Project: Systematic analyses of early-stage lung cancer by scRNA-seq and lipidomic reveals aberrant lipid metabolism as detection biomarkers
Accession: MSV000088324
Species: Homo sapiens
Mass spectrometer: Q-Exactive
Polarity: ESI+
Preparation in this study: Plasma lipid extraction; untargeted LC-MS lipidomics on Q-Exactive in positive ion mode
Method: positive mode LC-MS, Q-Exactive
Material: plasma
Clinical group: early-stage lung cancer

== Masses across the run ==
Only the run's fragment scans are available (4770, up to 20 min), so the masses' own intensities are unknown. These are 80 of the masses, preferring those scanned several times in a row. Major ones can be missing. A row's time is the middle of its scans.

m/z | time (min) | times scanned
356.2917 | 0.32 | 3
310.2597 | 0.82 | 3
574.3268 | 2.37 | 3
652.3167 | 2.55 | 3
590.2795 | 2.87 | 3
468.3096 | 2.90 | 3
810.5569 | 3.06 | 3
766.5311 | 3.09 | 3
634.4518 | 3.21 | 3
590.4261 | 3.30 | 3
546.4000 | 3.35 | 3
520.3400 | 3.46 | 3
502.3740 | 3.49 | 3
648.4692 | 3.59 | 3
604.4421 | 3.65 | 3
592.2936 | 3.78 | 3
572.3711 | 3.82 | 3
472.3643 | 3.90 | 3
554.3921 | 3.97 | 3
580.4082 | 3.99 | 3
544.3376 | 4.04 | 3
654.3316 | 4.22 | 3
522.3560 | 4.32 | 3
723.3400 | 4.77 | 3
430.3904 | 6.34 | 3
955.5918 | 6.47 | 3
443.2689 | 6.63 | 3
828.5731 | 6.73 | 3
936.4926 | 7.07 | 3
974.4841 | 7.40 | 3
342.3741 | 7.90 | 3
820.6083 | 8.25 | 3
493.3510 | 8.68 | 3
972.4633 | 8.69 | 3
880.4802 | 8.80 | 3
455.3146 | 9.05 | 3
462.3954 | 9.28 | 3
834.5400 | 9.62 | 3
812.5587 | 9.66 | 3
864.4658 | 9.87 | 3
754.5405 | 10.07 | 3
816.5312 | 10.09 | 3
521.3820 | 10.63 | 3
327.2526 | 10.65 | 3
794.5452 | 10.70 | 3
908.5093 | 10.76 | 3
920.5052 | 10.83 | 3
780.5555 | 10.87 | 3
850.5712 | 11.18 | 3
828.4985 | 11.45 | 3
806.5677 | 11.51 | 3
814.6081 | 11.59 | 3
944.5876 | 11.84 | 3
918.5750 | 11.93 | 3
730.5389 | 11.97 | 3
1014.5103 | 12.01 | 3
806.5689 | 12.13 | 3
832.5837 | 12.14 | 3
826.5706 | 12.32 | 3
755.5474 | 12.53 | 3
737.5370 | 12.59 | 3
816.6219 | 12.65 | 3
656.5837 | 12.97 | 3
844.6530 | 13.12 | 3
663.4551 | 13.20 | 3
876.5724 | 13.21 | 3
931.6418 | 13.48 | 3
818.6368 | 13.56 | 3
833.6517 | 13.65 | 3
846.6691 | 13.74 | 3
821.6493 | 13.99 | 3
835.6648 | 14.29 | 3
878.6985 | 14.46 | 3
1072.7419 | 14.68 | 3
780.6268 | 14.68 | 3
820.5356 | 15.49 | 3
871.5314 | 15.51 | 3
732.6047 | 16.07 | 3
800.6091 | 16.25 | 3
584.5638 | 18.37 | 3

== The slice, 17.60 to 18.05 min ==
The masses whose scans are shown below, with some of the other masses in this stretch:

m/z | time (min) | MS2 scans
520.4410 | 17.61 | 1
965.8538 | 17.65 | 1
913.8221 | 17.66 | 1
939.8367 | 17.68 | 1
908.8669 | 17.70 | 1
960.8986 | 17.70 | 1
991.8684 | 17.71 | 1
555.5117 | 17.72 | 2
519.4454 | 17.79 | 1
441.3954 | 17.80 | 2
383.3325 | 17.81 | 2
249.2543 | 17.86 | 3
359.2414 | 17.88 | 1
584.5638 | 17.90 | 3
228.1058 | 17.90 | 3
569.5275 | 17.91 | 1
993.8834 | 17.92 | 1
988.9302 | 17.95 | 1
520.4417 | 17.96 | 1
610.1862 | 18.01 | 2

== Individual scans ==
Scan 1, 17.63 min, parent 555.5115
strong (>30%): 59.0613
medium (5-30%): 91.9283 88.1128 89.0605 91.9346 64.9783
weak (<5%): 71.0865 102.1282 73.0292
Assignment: Ion formula probably C33H67N2O4+. Another ion of the same compound would help confirm this.
Annotated peaks: m/z 102.1282 C6H16N+; m/z 88.1128 C5H14N+; m/z 73.0292 C3H5O2+; m/z 71.0865 C5H11+; m/z 59.0613 C2H7N2+

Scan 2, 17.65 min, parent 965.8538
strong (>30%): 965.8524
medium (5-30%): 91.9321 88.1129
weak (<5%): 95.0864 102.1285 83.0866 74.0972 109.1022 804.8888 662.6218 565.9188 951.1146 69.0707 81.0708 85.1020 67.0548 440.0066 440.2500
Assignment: Composition C61H114NaO6+; not identified further. Another ion of the same compound would help confirm this.

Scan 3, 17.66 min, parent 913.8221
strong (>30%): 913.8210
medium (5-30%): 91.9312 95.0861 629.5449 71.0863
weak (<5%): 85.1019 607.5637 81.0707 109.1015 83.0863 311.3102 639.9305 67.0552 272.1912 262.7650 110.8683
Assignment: Ion formula probably C57H110NaO6+.

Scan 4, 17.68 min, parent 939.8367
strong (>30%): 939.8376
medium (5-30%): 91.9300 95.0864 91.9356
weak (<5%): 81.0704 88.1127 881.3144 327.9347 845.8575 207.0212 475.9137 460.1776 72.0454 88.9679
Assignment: Ion formula probably C56H111N2O8+. This scan alone may not settle the call.

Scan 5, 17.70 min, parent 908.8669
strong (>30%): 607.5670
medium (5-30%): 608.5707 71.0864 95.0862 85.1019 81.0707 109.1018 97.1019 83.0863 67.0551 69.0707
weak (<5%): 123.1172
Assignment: Lipid: TG 54:0 (C57H110O6, [M+NH4]+).
Annotated peaks: m/z 607.5670 C39H75O4+; m/z 123.1172 C9H15+; m/z 109.1018 C8H13+; m/z 97.1019 C7H13+; m/z 95.0862 C7H11+; m/z 85.1019 C6H13+; m/z 83.0863 C6H11+; m/z 81.0707 C6H9+; m/z 71.0864 C5H11+; m/z 69.0707 C5H9+; m/z 67.0551 C5H7+

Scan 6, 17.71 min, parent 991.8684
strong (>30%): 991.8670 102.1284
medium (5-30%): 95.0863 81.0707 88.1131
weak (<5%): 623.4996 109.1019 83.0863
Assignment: Composition C63H116NaO6+; not identified further. Another ion of the same compound would help confirm this.

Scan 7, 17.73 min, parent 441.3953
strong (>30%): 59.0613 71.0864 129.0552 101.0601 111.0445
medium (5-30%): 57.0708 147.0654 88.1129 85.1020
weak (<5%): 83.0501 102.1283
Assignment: Ion C27H53O4+, likely [M+H]+ of C27H52O4; structure open.
Chance of each structure for C27H52O4 [M+H]+: CCCCCCCCCCCCCOC(=O)CCCCC(=O)OCCCCCCCC (in silico) 0.14; none of these 0.86
Annotated peaks: m/z 147.0654 C6H11O4+; m/z 129.0552 C6H9O3+; m/z 111.0445 C6H7O2+; m/z 101.0601 C5H9O2+; m/z 85.1020 C6H13+; m/z 83.0501 C5H7O+; m/z 71.0864 C5H11+; m/z 57.0708 C4H9+

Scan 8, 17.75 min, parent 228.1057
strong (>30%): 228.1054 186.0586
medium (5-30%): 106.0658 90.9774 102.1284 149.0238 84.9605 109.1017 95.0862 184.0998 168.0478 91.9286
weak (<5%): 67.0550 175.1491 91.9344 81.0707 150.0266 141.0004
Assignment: Ion formula probably C11H18NO2S+. This spectrum alone may not be enough to confirm it.
Annotated peaks: m/z 228.1054 C11H18NO2S+ (precursor); m/z 186.0586 C8H12NO2S+ loss of C3H6; m/z 168.0478 C8H10NOS+ loss of C3H8O; m/z 141.0004 C6H5O2S+ loss of C5H13N; m/z 109.1017 C8H13+; m/z 106.0658 C7H8N+; m/z 95.0862 C7H11+; m/z 81.0707 C6H9+; m/z 67.0550 C5H7+

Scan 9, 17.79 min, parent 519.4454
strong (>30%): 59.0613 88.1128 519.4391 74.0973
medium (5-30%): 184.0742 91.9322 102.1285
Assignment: Fragments with one fitting formula: 102.1285 C6H16N+, 88.1128 C5H14N+, 74.0973 C4H12N+, 59.0613 C2H7N2+. No confident formula. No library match.

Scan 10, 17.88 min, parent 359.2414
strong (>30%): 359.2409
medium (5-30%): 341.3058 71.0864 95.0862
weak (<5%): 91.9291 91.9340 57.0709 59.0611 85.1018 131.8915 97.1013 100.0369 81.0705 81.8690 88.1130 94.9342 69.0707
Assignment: Composition C17H36NaO6+; not identified further. Another ion of the same compound would help confirm this.

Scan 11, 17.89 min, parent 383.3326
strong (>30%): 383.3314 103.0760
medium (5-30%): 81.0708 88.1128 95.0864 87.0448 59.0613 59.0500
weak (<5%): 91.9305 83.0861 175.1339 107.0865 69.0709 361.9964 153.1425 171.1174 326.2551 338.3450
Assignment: Fragments with one fitting formula: 107.0865 C8H11+, 95.0864 C7H11+, 88.1128 C5H14N+, 87.0448 C4H7O2+, 83.0861 C6H11+, 81.0708 C6H9+, 69.0709 C5H9+, 59.0613 C2H7N2+, 59.0500 C3H7O+. No confident formula. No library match.

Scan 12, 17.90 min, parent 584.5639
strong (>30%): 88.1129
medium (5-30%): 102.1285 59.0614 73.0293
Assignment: Fragments with one fitting formula: 102.1285 C6H16N+, 88.1129 C5H14N+, 73.0293 C3H5O2+, 59.0614 C2H7N2+. Candidate ion formulas, none certain: C36H74NO4+, score 0.36. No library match.

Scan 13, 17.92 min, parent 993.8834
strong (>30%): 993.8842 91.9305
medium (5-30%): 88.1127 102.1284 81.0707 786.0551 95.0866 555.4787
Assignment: Composition C63H118NaO6+; not identified further. Another ion of the same compound would help confirm this.

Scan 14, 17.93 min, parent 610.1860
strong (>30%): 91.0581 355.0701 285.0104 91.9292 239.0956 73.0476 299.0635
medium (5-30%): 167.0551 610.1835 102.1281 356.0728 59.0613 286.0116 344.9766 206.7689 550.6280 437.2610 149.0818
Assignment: Likely siloxane background ion.

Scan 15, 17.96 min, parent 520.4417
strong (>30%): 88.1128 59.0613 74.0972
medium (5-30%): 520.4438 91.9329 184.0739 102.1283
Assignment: Fragments with one fitting formula: 102.1283 C6H16N+, 88.1128 C5H14N+, 74.0972 C4H12N+, 59.0613 C2H7N2+. No confident formula. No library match.

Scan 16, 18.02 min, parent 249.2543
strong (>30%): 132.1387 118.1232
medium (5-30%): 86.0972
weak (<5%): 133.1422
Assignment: Fragments with one fitting formula: 132.1387 C7H18NO+, 118.1232 C6H16NO+. No confident formula. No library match.

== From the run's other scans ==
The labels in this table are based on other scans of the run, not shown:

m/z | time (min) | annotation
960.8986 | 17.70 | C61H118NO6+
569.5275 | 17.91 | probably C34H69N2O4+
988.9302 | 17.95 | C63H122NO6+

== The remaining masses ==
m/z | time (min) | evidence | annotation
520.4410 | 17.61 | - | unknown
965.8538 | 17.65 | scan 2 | probably C61H114NaO6+
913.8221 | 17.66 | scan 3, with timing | probably [M+Na]+ of the molecule that gives 908.8669 (TG 54:0)
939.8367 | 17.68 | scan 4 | tentatively C56H111N2O8+
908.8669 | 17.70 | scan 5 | TG 54:0, C57H110O6 [M+NH4]+
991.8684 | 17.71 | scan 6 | probably C63H116NaO6+
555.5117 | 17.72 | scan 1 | tentatively C33H67N2O4+
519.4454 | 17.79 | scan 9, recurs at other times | unknown (perhaps background, or a peak's tail)
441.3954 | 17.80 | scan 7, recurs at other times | probably C27H52O4 [M+H]+ (perhaps background, or a peak's tail)
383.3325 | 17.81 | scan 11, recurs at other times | unknown (perhaps background, or a peak's tail)
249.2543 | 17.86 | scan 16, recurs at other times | unknown (perhaps background, or a peak's tail)
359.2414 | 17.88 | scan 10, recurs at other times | probably C17H36NaO6+ (perhaps background, or a peak's tail)
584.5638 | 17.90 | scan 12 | unknown
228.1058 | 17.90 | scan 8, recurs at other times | tentatively C11H18NO2S+ (perhaps background, or a peak's tail)
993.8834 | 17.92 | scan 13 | probably C63H118NaO6+
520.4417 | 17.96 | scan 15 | unknown
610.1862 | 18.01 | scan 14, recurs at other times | probably a siloxane background ion (perhaps background, or a peak's tail)

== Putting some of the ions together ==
- At 17.70 min, 2 masses probably come from one molecule, TG 54:0 (C57H110O6): 908.8669 [M+NH4]+ and 913.8221 [M+Na]+.